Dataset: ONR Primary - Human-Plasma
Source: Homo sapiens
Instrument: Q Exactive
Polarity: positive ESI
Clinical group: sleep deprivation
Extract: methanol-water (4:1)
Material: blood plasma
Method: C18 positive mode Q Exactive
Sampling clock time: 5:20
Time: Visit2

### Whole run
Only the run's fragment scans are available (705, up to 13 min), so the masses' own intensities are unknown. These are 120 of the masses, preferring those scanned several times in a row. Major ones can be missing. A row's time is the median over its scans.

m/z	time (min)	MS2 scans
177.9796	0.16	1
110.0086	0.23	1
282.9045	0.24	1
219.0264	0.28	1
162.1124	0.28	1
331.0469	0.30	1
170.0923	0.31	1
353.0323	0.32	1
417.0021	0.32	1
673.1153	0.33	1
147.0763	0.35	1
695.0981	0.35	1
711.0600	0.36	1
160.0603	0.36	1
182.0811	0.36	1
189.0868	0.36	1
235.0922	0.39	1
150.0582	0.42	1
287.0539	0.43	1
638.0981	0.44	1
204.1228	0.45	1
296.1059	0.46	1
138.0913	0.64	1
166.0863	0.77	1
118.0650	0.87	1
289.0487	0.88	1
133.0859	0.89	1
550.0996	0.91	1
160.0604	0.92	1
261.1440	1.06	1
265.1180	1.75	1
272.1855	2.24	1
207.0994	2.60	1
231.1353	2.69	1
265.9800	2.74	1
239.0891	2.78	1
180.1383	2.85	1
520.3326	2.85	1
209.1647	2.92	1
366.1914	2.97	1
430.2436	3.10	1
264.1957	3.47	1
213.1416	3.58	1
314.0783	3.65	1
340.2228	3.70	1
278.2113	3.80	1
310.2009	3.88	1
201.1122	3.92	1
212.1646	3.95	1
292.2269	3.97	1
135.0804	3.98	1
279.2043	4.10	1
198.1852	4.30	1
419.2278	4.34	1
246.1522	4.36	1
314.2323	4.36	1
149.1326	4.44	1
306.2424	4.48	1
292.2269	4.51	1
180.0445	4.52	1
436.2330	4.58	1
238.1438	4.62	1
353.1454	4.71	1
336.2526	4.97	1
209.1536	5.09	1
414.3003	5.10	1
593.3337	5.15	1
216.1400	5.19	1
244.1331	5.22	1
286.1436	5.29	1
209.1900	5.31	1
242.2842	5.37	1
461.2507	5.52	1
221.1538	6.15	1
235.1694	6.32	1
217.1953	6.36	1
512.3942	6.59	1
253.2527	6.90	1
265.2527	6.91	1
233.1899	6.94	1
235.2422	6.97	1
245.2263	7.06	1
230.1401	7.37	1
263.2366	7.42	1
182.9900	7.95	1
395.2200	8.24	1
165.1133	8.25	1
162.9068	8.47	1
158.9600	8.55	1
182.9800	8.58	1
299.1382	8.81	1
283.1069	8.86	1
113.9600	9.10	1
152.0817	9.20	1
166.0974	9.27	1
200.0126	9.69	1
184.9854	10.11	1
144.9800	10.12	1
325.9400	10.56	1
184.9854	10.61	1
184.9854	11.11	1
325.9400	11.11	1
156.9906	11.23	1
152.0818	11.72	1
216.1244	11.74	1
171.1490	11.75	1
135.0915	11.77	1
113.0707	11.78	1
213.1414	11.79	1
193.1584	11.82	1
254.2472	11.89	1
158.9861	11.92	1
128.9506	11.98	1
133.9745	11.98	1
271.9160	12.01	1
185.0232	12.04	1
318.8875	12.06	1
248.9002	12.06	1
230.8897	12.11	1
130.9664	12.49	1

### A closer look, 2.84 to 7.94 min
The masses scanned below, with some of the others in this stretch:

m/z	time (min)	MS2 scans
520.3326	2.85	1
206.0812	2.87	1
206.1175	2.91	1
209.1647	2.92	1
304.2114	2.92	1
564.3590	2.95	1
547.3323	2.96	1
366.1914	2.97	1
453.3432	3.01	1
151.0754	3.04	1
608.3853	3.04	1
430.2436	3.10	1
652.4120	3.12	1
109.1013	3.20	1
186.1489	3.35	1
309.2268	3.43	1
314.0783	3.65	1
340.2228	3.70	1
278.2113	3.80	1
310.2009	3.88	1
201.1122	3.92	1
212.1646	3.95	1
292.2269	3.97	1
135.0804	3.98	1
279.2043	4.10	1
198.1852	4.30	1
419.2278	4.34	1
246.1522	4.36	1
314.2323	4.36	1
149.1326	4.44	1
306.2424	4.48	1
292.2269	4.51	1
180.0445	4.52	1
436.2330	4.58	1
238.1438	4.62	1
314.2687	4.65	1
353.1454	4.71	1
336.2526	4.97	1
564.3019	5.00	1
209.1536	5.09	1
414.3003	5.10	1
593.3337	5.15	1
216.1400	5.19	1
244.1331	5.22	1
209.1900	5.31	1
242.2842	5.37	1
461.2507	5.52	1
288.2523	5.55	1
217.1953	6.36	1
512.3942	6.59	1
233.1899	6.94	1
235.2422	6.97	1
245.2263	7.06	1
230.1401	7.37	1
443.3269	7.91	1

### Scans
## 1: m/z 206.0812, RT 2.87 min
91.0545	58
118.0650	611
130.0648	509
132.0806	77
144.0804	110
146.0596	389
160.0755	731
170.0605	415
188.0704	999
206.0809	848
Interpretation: Neutral losses: H2O (water) to 188.0704, CH2O2 (formic acid (or H2O + CO)) to 160.0755. Putatively Indolelactic acid (C11H11NO3, [M+H]+): O=C(O)C(O)Cc1c[nH]c2ccccc12. (Organoheterocyclic compounds / Indoles and derivatives)

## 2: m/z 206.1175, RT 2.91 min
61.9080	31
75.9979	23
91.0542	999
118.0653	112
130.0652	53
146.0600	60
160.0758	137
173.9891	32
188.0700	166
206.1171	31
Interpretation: Assigned product ions: 160.0758 C10H10NO+, 118.0653 C8H8N+, 91.0542 C7H7+. C12H16NO2+; most likely C12H15NO2 as [M+H]+. No structure assigned. Estimated probability 0.78.

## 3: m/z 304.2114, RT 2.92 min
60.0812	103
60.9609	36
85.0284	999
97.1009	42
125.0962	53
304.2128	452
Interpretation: Peaks explained: 125.0962 C8H13O+, 97.1009 C7H13+, 85.0284 C4H5O2+, 60.0812 C3H10N+. CAR 8:0;O, C15H29NO5, [M+H]+; acylcarnitine by its class-specific fragments.

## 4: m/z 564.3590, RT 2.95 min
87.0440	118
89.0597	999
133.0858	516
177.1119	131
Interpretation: C24H50O13, [M+NH4]+: dodecaethylene glycol or an isomer (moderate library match). OCCOCCOCCOCCOCCOCCOCCOCCOCCOCCOCCOCCO. Class: Organic oxygen compounds > Organooxygen compounds.

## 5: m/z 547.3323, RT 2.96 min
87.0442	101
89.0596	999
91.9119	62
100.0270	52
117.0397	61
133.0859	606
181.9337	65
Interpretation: Appears at about the same time as scan 4, and the two masses fit one molecule, C24H50O13, as [M+NH4]+ there and [M+H]+ here. [M+H]+ of C24H50O13, probably dodecaethylene glycol, OCCOCCOCCOCCOCCOCCOCCOCCOCCOCCOCCOCCO. Estimated probability 0.82. Likely class: Organooxygen compounds.
Chance of each structure for C24H50O13 [M+H]+:
- dodecaethylene glycol, OCCOCCOCCOCCOCCOCCOCCOCCOCCOCCOCCOCCO: 0.82
- something else: 0.18

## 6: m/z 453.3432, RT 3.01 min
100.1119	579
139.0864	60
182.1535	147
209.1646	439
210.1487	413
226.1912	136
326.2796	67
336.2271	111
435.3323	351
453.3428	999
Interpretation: Ion formula C24H45N4O4+; adduct and structure open. Estimated probability 1.00. Likely class: Lactams.

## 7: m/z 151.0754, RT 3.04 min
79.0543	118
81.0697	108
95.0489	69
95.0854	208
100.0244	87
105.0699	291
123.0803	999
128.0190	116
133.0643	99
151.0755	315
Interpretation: Fragment formulas: 123.0803 C8H11O+, 105.0699 C8H9+, 95.0854 C7H11+. Ion formula C9H11O2+; adduct and structure open. Estimated probability 1.00.

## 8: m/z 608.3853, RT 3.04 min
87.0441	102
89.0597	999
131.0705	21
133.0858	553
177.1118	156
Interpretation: Formula C26H54O14, ion [M+NH4]+. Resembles HO-PEG13-OH (OCCOCCOCCOCCOCCOCCOCCOCCOCCOCCOCCOCCOCCO) but not peak for peak; possibly an isomer.

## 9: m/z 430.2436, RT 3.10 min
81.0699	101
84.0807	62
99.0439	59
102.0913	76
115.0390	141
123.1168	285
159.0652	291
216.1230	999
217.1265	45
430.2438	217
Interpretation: Ion formula C21H36NO8+; adduct and structure open. Estimated probability 0.99. Likely class: Carboxylic acids and derivatives.

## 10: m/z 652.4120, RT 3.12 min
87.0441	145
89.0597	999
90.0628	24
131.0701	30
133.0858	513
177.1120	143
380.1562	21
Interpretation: Level 3: C28H58O15 | [M+NH4]+ | HO-PEG14-OH or isomer | OCCOCCOCCOCCOCCOCCOCCOCCOCCOCCOCCOCCOCCOCCO

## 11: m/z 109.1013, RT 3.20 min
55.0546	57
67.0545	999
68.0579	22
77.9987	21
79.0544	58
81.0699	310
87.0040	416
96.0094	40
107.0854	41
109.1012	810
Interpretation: Ion formula C8H13+; adduct and structure open. Estimated probability 1.00.

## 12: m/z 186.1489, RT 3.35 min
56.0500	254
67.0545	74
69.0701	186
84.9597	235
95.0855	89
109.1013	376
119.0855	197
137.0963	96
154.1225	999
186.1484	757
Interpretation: Peaks explained: 154.1225 C9H16NO+, 137.0963 C9H13O+, 119.0855 C9H11+, 109.1013 C8H13+, 69.0701 C5H9+, 56.0500 C3H6N+. C10H20NO2+; most likely C10H19NO2 as [M+H]+. No structure assigned. Estimated probability 0.94.
Chance of each structure for C10H19NO2 [M+H]+:
- methyl 2-[1-(aminomethyl)cyclohexyl]acetate, COC(=O)CC1(CN)CCCCC1: 0.50
- something else: 0.50

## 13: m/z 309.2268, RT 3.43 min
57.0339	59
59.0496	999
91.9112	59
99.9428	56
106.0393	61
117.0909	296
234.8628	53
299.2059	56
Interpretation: Fragment formulas: 117.0909 C6H13O2+, 59.0496 C3H7O+, 57.0339 C3H5O+. C15H33O6+; most likely C15H32O6 as [M+H]+. No structure assigned. Estimated probability 0.98. Likely class: Organooxygen compounds.
Chance of each structure for C15H32O6 [M+H]+:
- PPG (5), CC(O)COC(C)COC(C)COC(C)COC(C)CO: 0.28
- CC(O)COCC(C)OC(C)COCC(C)OC(C)CO: 0.08
- CC(O)COC(C)COCC(C)OCC(C)OCC(C)O: 0.04
- OCCCOCCCOCCCOCCCOCCCO: 0.03
- something else: 0.57

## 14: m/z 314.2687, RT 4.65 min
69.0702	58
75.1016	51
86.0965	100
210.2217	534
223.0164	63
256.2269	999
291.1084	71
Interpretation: Assigned product ions: 256.2269 C15H30NO2+, 210.2217 C14H28N+, 86.0965 C5H12N+. Best ion formula, uncertain: C18H36NO3+. Estimated probability 0.74. Likely class: Carboxylic acids and derivatives.

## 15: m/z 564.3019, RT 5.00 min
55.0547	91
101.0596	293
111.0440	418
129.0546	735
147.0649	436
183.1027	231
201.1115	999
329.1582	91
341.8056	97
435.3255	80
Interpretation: Assigned product ions: 329.1582 C16H25O7+, 201.1115 C10H17O4+, 147.0649 C6H11O4+, 129.0546 C6H9O3+, 111.0440 C6H7O2+, 101.0596 C5H9O2+. C26H46NO12+; most likely C26H42O12 as [M+NH4]+. No structure assigned. Estimated probability 0.96. Likely class: Carboxylic acids and derivatives.
Chance of each structure for C26H42O12 [M+NH4]+:
- O=C(O)CCCCC(=O)OCCCCOC(=O)CCCCC(=O)OCCCCOC(=O)CCCCC(=O)O (in silico): 0.18
- something else: 0.82

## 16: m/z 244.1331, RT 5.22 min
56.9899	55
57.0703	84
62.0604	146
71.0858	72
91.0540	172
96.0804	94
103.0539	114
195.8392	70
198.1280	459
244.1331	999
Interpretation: Ion formula C15H18NO2+; adduct and structure open. Estimated probability 0.99.
Chance of each structure for C15H17NO2 [M+H]+:
- 2-(2,5-dimethylpyrrol-1-yl)-3-phenylpropanoic acid, Cc1ccc(C)n1C(Cc1ccccc1)C(=O)O: 0.19
- something else: 0.81

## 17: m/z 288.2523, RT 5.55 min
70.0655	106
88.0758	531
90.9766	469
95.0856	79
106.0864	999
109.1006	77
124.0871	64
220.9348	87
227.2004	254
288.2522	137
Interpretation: Lauryl diethanolamide, CCCCCCCCCCCC(=O)N(CCO)CCO or a close isomer (C16H33NO3, [M+H]+). Estimated probability 0.94. Likely class: Fatty Acyls.

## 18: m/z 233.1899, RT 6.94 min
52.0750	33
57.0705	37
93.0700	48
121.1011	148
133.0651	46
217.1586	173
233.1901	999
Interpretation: Ion formula C16H25O+; adduct and structure open. Estimated probability 1.00.

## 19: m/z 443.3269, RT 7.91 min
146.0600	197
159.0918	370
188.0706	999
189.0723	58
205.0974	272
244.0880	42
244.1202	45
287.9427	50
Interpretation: C27H42N2O3, seen as [M+H]+. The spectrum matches C16:0 N-Acyl Tryptophan, CCCCCCCCCCCCCCCC(=O)NC(Cc1c[nH]c2ccccc12)C(=O)O (MSI level 2). Chain, branch and double-bond positions are not determined. Compound class: Organic acids and derivatives / Carboxylic acids and derivatives.

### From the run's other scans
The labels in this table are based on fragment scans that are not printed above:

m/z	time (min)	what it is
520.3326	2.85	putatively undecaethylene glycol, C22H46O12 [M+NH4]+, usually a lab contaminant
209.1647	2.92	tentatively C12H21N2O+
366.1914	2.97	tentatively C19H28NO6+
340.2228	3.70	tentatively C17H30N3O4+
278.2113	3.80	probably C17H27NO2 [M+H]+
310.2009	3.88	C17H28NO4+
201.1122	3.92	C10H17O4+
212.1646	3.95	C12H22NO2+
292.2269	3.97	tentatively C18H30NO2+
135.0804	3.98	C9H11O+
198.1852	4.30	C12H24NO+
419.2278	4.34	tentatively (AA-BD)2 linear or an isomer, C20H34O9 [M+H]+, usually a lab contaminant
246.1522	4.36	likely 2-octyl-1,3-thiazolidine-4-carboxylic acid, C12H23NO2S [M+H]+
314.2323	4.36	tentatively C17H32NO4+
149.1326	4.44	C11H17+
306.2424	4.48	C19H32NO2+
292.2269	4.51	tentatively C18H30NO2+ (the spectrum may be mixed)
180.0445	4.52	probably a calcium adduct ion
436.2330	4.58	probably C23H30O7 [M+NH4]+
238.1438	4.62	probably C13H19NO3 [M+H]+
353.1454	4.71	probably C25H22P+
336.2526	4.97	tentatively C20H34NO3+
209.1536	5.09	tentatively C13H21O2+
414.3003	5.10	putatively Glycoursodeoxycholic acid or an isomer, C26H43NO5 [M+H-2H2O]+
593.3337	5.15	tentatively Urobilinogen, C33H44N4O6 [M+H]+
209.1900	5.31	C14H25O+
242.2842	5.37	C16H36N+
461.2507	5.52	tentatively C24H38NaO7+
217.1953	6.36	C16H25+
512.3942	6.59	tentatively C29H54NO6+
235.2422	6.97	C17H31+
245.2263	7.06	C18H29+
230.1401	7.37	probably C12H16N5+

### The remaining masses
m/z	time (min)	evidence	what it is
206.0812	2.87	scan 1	putatively Indolelactic acid, C11H11NO3 [M+H]+
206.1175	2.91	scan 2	probably C12H15NO2 [M+H]+
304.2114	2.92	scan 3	CAR 8:0;O, C15H29NO5 [M+H]+
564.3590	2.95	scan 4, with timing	probably [M+NH4]+ of the molecule that gives 547.3323 (likely dodecaethylene glycol), usually a lab contaminant
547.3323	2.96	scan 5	likely dodecaethylene glycol, C24H50O13 [M+H]+, usually a lab contaminant
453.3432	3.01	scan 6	C24H45N4O4+
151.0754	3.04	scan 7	C9H11O2+
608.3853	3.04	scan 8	tentatively HO-PEG13-OH or an isomer, C26H54O14 [M+NH4]+, usually a lab contaminant
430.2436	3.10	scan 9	C21H36NO8+
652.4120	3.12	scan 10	tentatively HO-PEG14-OH or an isomer, C28H58O15 [M+NH4]+, usually a lab contaminant
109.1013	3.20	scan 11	C8H13+
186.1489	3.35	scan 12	probably C10H19NO2 [M+H]+
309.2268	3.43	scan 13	probably C15H32O6 [M+H]+
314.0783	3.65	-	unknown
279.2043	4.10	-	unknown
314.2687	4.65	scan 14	tentatively C18H36NO3+
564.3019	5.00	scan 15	probably C26H42O12 [M+NH4]+
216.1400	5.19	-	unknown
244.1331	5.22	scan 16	C15H18NO2+
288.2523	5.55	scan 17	Lauryl diethanolamide or an isomer, C16H33NO3 [M+H]+, usually a lab contaminant
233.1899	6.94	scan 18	C16H25O+
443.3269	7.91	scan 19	putatively C16:0 N-Acyl Tryptophan or an isomer, C27H42N2O3 [M+H]+

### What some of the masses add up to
- At 2.96 min, 2 masses probably come from one molecule, likely dodecaethylene glycol (C24H50O13), usually a lab contaminant: 547.3323 [M+H]+ and 564.3590 [M+NH4]+.